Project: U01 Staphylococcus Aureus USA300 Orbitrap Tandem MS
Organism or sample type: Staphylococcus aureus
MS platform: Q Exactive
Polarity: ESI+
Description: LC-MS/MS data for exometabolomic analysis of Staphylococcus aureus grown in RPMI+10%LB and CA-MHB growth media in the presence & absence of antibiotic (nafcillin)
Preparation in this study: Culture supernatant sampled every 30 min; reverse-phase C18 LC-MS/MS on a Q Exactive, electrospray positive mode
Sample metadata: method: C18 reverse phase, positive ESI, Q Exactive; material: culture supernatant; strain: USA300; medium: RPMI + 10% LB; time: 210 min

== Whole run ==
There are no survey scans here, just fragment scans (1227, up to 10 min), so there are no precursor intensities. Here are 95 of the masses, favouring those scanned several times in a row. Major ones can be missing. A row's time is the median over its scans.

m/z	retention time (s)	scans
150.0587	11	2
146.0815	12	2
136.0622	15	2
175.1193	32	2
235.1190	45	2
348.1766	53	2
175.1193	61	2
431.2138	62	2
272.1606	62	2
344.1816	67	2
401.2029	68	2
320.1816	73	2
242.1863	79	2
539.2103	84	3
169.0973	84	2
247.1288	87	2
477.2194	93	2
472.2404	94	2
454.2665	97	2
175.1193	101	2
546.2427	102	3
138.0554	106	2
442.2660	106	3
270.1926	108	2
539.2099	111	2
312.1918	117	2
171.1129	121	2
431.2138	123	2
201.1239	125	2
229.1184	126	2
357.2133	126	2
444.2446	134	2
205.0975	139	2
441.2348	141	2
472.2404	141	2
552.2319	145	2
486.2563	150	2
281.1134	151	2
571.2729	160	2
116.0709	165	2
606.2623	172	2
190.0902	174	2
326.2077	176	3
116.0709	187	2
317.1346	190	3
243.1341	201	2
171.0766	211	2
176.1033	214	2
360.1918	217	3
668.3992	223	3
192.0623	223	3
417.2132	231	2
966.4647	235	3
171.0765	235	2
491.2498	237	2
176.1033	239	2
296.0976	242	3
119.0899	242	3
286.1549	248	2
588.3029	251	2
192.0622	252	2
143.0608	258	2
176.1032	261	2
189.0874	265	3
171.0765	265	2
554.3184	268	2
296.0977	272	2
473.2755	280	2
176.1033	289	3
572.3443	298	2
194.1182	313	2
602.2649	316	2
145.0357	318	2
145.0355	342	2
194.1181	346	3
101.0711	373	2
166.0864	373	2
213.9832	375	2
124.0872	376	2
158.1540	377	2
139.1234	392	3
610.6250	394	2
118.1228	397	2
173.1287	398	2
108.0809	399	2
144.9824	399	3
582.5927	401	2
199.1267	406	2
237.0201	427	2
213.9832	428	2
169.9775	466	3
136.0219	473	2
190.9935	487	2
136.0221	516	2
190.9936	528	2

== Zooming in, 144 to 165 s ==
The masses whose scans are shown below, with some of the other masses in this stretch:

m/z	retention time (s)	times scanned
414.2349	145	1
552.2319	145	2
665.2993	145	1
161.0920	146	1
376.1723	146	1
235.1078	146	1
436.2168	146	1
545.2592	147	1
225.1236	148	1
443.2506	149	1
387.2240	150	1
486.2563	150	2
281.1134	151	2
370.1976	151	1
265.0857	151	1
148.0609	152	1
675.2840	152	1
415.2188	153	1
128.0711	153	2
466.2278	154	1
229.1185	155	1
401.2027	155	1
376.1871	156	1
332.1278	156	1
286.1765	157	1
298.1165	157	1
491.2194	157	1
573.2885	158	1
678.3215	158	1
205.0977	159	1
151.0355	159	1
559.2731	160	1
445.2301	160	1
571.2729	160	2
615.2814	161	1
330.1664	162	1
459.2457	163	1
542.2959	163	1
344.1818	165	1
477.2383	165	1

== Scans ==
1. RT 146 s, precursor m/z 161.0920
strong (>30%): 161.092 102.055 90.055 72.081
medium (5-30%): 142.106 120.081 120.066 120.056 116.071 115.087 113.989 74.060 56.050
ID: Composition C6H13N2O3+; not identified further. Estimated probability 1.00.
Peak formulas, by exact mass:
56.050: C3H6N+
72.081: C4H10N+ (C2H3NO3 lost)
74.060: C3H8NO+ (C3H5NO2 lost)
90.055: C3H8NO2+ (C3H5NO lost)
102.055: C4H8NO2+ (C2H5NO lost)
115.087: C5H11N2O+ (CH2O2 lost)
116.071: C5H10NO2+ (CH3NO lost)
120.066: C4H10NO3+ (C2H3N lost)
161.092: precursor

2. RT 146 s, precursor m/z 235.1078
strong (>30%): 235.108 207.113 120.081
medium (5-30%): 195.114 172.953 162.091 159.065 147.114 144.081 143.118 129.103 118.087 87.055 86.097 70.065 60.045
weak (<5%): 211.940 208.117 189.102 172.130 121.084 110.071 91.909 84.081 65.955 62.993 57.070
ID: Composition C12H15N2O3+; not identified further. Estimated probability 1.00.
Peak formulas, by exact mass:
60.045: C2H6NO+
70.065: C4H8N+
84.081: C5H10N+
87.055: C3H7N2O+
120.081: C8H10N+
144.081: C10H10N+ (C2H5NO3 lost)
162.091: C10H12NO+ (C2H3NO2 lost)
189.102: C11H13N2O+ (CH2O2 lost)
207.113: C11H15N2O2+ (CO lost)
235.108: precursor

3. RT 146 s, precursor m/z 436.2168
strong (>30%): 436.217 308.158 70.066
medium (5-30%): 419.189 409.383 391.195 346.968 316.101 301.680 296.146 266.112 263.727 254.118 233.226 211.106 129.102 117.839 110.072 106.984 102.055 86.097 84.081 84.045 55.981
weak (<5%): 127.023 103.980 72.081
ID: C18H31N5NaO6+; most likely C18H31N5O6 as [M+Na]+. No structure assigned. Estimated probability 0.94.
Peak formulas, by exact mass:
70.066: C4H8N+
72.081: C4H10N+
84.045: C4H6NO+
84.081: C5H10N+
86.097: C5H12N+
102.055: C4H8NO2+
110.072: C5H8N3+
129.102: C6H13N2O+
211.106: C8H16N2NaO3+
254.118: C16H16NO2+
266.112: C10H17N3NaO4+
391.195: C17H28N4NaO5+ (CH3NO lost)
419.189: C18H28N4NaO6+ (NH3 lost)
436.217: precursor

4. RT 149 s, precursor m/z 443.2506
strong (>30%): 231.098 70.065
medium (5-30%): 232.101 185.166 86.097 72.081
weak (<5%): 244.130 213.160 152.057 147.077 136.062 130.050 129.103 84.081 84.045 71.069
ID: C20H35N4O7+; most likely C20H34N4O7 as [M+H]+. No structure assigned. Estimated probability 0.99.
Peak formulas, by exact mass:
70.065: C4H8N+
72.081: C4H10N+
86.097: C5H12N+
185.166: C10H21N2O+
231.098: C9H15N2O5+

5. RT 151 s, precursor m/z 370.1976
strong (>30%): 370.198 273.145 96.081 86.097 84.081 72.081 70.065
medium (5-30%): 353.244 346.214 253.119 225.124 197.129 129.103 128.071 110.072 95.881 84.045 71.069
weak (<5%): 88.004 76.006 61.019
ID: Best ion formula, uncertain: C17H28N3O6+. Another ion of the same compound would help confirm this. Estimated probability 0.79.
Peak formulas, by exact mass:
70.065: C4H8N+
72.081: C4H10N+
84.045: C4H6NO+
84.081: C5H10N+
86.097: C5H12N+
88.004: C2H2NO3+
96.081: C6H10N+
110.072: C5H8N3+
128.071: C6H10NO2+
129.103: C6H13N2O+
197.129: C10H17N2O2+
225.124: C11H17N2O3+
253.119: C12H17N2O4+
273.145: C12H21N2O5+ (C5H7NO lost)
370.198: precursor

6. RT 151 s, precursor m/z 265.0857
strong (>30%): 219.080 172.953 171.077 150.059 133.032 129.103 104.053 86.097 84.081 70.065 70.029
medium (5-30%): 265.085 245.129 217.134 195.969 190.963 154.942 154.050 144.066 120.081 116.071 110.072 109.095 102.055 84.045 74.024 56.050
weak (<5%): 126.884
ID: [M+H]+ of C9H16N2O5S; a weak lead is CSCCC(NC(=O)CC(N)C(=O)O)C(=O)O or something close to it. Estimated probability 0.51.
Ranked candidates for C9H16N2O5S [M+H]+:
CSCCC(NC(=O)CC(N)C(=O)O)C(=O)O 0.26
Asp-Met, CSCCC(NC(=O)C(N)CC(=O)O)C(=O)O 0.08
none of these 0.66
Peak formulas, by exact mass:
56.050: C3H6N+
70.029: C3H4NO+
70.065: C4H8N+
74.024: C2H4NO2+
84.045: C4H6NO+
84.081: C5H10N+
86.097: C5H12N+
102.055: C4H8NO2+
104.053: C4H10NS+
116.071: C5H10NO2+
120.081: C8H10N+
129.103: C6H13N2O+
133.032: C5H9O2S+
144.066: C6H10NO3+
150.059: C5H12NO2S+
154.050: C7H8NO3+
171.077: C7H11N2O3+ (C2H6O2S lost)
219.080: C8H15N2O3S+ (CH2O2 lost)
265.085: precursor

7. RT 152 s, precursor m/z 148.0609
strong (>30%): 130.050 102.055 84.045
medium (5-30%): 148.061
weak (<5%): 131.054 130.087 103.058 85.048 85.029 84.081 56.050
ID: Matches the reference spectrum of glutamic acid. Formula C5H9NO4, ion [M+H]+, structure NC(CCC(=O)O)C(=O)O.
Peak formulas, by exact mass:
56.050: C3H6N+ (C2H4O4 lost)
84.045: C4H6NO+ (CH2O2 + H2O lost)
85.029: C4H5O2+ (CH5NO2 lost)
102.055: C4H8NO2+ (CH2O2 lost)
130.050: C5H8NO3+ (H2O lost)
148.061: precursor

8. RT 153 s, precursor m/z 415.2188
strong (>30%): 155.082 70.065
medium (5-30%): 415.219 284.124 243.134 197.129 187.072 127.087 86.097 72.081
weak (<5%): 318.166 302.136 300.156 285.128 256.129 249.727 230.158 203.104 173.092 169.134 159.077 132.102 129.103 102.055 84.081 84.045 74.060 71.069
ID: C18H31N4O7+; most likely C18H30N4O7 as [M+H]+. No structure assigned. Estimated probability 0.99.
Ranked candidates for C18H30N4O7 [M+H]+:
CCC(C)C(NC(=O)C(CCC(=O)O)NC(=O)CNC(=O)C1CCCN1)C(=O)O (in silico) 0.10
CC(C)CC(NC(=O)C(CCC(=O)O)NC(=O)CNC(=O)C1CCCN1)C(=O)O (in silico) 0.09
none of these 0.81
Peak formulas, by exact mass:
70.065: C4H8N+
72.081: C4H10N+
84.045: C4H6NO+
84.081: C5H10N+
86.097: C5H12N+
127.087: C6H11N2O+
155.082: C7H11N2O2+
187.072: C7H11N2O4+
197.129: C10H17N2O2+
243.134: C11H19N2O4+
284.124: C12H18N3O5+
415.219: precursor

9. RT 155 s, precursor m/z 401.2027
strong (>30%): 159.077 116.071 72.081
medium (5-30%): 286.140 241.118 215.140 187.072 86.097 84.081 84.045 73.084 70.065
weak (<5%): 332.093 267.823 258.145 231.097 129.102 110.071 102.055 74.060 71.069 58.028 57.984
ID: C17H29N4O7+; most likely C17H28N4O7 as [M+H]+. No structure assigned. Estimated probability 0.98.
Peak formulas, by exact mass:
70.065: C4H8N+
72.081: C4H10N+
84.045: C4H6NO+
84.081: C5H10N+
86.097: C5H12N+
116.071: C5H10NO2+
159.077: C6H11N2O3+
187.072: C7H11N2O4+
215.140: C10H19N2O3+
241.118: C11H17N2O4+
286.140: C12H20N3O5+

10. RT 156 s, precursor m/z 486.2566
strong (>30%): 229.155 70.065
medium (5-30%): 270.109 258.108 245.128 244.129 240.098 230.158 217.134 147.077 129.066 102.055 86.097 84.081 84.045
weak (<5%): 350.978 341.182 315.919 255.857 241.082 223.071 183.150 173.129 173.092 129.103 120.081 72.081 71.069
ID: C21H36N5O8+; most likely C21H35N5O8 as [M+H]+. No structure assigned. Estimated probability 0.98.
Ranked candidates for C21H35N5O8 [M+H]+:
CC(C)CC(NC(=O)C1CCCN1C(=O)C(CCC(N)=O)NC(=O)C(N)CCC(=O)O)C(=O)O (in silico) 0.06
CCC(C)C(NC(=O)C1CCCN1C(=O)C(CCC(N)=O)NC(=O)C(N)CCC(=O)O)C(=O)O (in silico) 0.05
none of these 0.89
Peak formulas, by exact mass:
70.065: C4H8N+
84.045: C4H6NO+
84.081: C5H10N+
86.097: C5H12N+
102.055: C4H8NO2+
129.066: C5H9N2O2+
147.077: C5H11N2O3+
217.134: C13H17N2O+
229.155: C11H21N2O3+
240.098: C10H14N3O4+
244.129: C10H18N3O4+
245.128: C14H17N2O2+
258.108: C10H16N3O5+
270.109: C11H16N3O5+

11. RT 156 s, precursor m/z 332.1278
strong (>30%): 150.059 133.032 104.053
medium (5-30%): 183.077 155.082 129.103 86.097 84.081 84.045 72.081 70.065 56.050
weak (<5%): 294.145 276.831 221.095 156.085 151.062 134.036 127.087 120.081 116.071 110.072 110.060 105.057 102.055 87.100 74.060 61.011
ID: C13H22N3O5S+; most likely C13H21N3O5S as [M+H]+. No structure assigned. Estimated probability 0.97.
Ranked candidates:
CSCCC(NC(=O)C(C)NC(=O)C1CCC(=O)N1)C(=O)O as [M+H]+ (in silico) 0.19
Glu-Ala-Met, CSCCC(NC(=O)C(C)NC(=O)C(N)CCC(=O)O)C(=O)O as [M+H-H2O]+ 0.07
none of these 0.74
Peak formulas, by exact mass:
56.050: C3H6N+
61.011: C2H5S+
70.065: C4H8N+
72.081: C4H10N+
84.045: C4H6NO+
84.081: C5H10N+
86.097: C5H12N+
102.055: C4H8NO2+
104.053: C4H10NS+
129.103: C6H13N2O+
133.032: C5H9O2S+
150.059: C5H12NO2S+
155.082: C7H11N2O2+
183.077: C8H11N2O3+

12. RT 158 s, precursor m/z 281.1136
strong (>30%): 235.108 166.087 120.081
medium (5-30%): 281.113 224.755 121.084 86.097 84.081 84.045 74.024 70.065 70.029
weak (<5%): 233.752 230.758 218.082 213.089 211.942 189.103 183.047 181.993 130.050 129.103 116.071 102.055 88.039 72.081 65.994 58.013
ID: Composition C13H17N2O5+; not identified further. Estimated probability 1.00.
Peak formulas, by exact mass:
70.029: C3H4NO+
70.065: C4H8N+
74.024: C2H4NO2+
84.045: C4H6NO+
84.081: C5H10N+
86.097: C5H12N+
116.071: C5H10NO2+
120.081: C8H10N+
129.103: C6H13N2O+
166.087: C9H12NO2+
235.108: C12H15N2O3+ (CH2O2 lost)
281.113: precursor

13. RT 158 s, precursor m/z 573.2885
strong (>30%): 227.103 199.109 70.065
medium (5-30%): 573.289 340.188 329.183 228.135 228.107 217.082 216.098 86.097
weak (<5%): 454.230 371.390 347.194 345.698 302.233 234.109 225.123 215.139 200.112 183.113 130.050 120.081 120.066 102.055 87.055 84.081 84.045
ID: C24H41N6O10+; most likely C24H40N6O10 as [M+H]+. No structure assigned. Estimated probability 0.98. Class: Polypeptides.
Ranked candidates for C24H40N6O10 [M+H]+:
CC(C)CC(NC(=O)C(CCC(=O)O)NC(=O)C1CCCN1)C(=O)NC(CC(N)=O)C(=O)NC(C(=O)O)C(C)O (in silico) 0.09
CCC(C)C(NC(=O)C(CCC(=O)O)NC(=O)C1CCCN1)C(=O)NC(CC(N)=O)C(=O)NC(C(=O)O)C(C)O (in silico) 0.03
none of these 0.88
Peak formulas, by exact mass:
70.065: C4H8N+
86.097: C5H12N+
199.109: C9H15N2O3+
216.098: C8H14N3O4+
217.082: C8H13N2O5+
227.103: C10H15N2O4+
228.135: C10H18N3O3+
340.188: C16H26N3O5+
573.289: precursor

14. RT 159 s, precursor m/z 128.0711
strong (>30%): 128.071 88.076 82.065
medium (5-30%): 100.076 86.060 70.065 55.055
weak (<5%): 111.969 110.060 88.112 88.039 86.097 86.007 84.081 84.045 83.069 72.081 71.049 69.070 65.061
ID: C6H10NO2+; most likely C6H9NO2 as [M+H]+. No structure assigned. Estimated probability 0.82. Class: Carboxylic acids and derivatives.
Ranked candidates for C6H9NO2 [M+H]+:
2,3,4,5-tetrahydropyridine-2-carboxylic acid, O=C(O)C1CCCC=N1 0.10
4-methyl-2,3-dihydro-1H-pyrrole-2-carboxylic acid, CC1=CNC(C(=O)O)C1 0.06
none of these 0.84
Peak formulas, by exact mass:
55.055: C4H7+ (C2H3NO2 lost)
70.065: C4H8N+ (C2H2O2 lost)
82.065: C5H8N+ (CH2O2 lost)
84.045: C4H6NO+ (C2H4O lost)
86.060: C4H8NO+ (C2H2O lost)
100.076: C5H10NO+ (CO lost)
110.060: C6H8NO+ (H2O lost)
128.071: precursor

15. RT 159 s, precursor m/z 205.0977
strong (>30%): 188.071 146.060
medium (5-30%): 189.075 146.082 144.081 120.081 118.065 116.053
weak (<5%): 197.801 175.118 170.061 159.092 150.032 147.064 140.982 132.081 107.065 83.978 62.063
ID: Putatively Tryptophan (C11H12N2O2, [M+H]+): NC(Cc1c[nH]c2ccccc12)C(=O)O The spectrum does not separate it from O=C(O)CNCc1c[nH]c2ccccc12.
Peak formulas, by exact mass:
118.065: C8H8N+ (C3H5NO2 lost)
132.081: C9H10N+ (C2H3NO2 lost)
144.081: C10H10N+ (CH3NO2 lost)
146.060: C9H8NO+ (C2H5NO lost)
159.092: C10H11N2+ (CH2O2 lost)
170.061: C11H8NO+ (H2O + NH3 lost)
188.071: C11H10NO2+ (NH3 lost)

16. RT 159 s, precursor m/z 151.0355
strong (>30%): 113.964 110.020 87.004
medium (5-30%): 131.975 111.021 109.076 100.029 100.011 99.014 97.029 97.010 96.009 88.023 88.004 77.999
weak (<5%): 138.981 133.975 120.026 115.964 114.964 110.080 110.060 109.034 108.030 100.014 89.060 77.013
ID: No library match. No confident formula. Fragments with one fitting formula: 97.029 C5H5O2+.

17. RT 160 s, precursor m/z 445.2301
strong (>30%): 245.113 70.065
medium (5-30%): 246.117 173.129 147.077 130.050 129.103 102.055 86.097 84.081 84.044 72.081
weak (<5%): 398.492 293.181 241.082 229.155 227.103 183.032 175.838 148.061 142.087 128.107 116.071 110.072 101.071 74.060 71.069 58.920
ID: C19H33N4O8+; most likely C19H32N4O8 as [M+H]+. No structure assigned. Estimated probability 0.99.
Peak formulas, by exact mass:
70.065: C4H8N+
72.081: C4H10N+
84.044: C4H6NO+
84.081: C5H10N+
86.097: C5H12N+
102.055: C4H8NO2+
129.103: C6H13N2O+
130.050: C5H8NO3+
147.077: C5H11N2O3+
173.129: C8H17N2O2+
245.113: C10H17N2O5+

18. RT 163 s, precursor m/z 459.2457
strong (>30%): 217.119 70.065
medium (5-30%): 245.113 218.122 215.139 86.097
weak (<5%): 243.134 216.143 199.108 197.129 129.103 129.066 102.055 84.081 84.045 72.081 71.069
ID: Composition C20H35N4O8+; not identified further. Estimated probability 0.99. Class: Polypeptides.
Peak formulas, by exact mass:
70.065: C4H8N+
86.097: C5H12N+
199.108: C9H15N2O3+
215.139: C10H19N2O3+
217.119: C9H17N2O4+
245.113: C10H17N2O5+

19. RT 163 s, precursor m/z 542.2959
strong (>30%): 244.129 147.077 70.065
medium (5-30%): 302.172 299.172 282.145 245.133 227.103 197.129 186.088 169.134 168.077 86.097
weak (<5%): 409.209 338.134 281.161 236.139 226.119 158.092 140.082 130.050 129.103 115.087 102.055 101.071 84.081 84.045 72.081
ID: C23H40N7O8+; most likely C23H39N7O8 as [M+H]+. No structure assigned. Estimated probability 0.97.
Ranked candidates for C23H39N7O8 [M+H]+:
CC(C)CC(NC(=O)CNC(=O)C(N)CCC(N)=O)C(=O)N1CCCC1C(=O)NC(CCC(N)=O)C(=O)O (in silico) 0.10
CCC(C)C(NC(=O)CNC(=O)C(N)CCC(N)=O)C(=O)N1CCCC1C(=O)NC(CCC(N)=O)C(=O)O (in silico) 0.03
none of these 0.87
Peak formulas, by exact mass:
70.065: C4H8N+
86.097: C5H12N+
130.050: C5H8NO3+
147.077: C5H11N2O3+
168.077: C7H10N3O2+
169.134: C9H17N2O+
186.088: C7H12N3O3+
197.129: C10H17N2O2+
227.103: C10H15N2O4+
244.129: C10H18N3O4+
282.145: C13H20N3O4+

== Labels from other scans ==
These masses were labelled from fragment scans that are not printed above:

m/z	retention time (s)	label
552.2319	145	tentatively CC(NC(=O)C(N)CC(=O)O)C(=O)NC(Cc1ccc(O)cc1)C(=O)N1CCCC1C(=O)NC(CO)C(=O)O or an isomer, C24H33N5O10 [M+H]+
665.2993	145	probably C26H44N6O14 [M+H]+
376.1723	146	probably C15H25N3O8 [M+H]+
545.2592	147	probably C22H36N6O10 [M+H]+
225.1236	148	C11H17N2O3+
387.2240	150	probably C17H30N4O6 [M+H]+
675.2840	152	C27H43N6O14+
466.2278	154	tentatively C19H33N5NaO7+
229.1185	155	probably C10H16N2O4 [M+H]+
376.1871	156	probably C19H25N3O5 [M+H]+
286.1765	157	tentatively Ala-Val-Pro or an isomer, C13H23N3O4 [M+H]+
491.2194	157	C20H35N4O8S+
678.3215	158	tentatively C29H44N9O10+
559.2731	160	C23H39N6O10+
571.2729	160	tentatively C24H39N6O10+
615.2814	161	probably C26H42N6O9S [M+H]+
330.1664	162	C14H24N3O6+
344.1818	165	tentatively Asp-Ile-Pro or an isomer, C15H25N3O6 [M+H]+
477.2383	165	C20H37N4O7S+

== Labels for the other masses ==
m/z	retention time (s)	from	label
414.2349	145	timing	probably [M+H]+ of the molecule that gives 436.2168 (C18H31N5O6)
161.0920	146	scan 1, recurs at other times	C6H13N2O3+ (perhaps background, or a peak's tail)
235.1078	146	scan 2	C12H15N2O3+
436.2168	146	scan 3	probably C18H31N5O6 [M+Na]+
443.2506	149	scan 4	probably C20H34N4O7 [M+H]+
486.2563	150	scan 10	probably C21H35N5O8 [M+H]+
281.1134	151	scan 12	C13H17N2O5+
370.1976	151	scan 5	tentatively C17H28N3O6+
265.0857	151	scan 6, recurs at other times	tentatively CSCCC(NC(=O)CC(N)C(=O)O)C(=O)O or an isomer, C9H16N2O5S [M+H]+ (perhaps background, or a peak's tail)
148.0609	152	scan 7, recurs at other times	putatively glutamic acid, C5H9NO4 [M+H]+ (perhaps background, or a peak's tail)
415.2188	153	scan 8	probably C18H30N4O7 [M+H]+
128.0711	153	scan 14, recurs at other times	probably C6H9NO2 [M+H]+ (perhaps background, or a peak's tail)
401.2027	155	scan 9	probably C17H28N4O7 [M+H]+
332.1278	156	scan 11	probably C13H21N3O5S [M+H]+
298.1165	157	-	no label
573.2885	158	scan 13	probably C24H40N6O10 [M+H]+
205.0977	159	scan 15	putatively Tryptophan or an isomer, C11H12N2O2 [M+H]+
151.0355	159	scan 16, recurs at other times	no label (perhaps background, or a peak's tail)
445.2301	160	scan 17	probably C19H32N4O8 [M+H]+
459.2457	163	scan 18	C20H35N4O8+
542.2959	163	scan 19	probably C23H39N7O8 [M+H]+

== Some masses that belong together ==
- At 146 s, 2 masses probably come from one molecule, C18H31N5O6: 436.2168 [M+Na]+ and 414.2349 [M+H]+.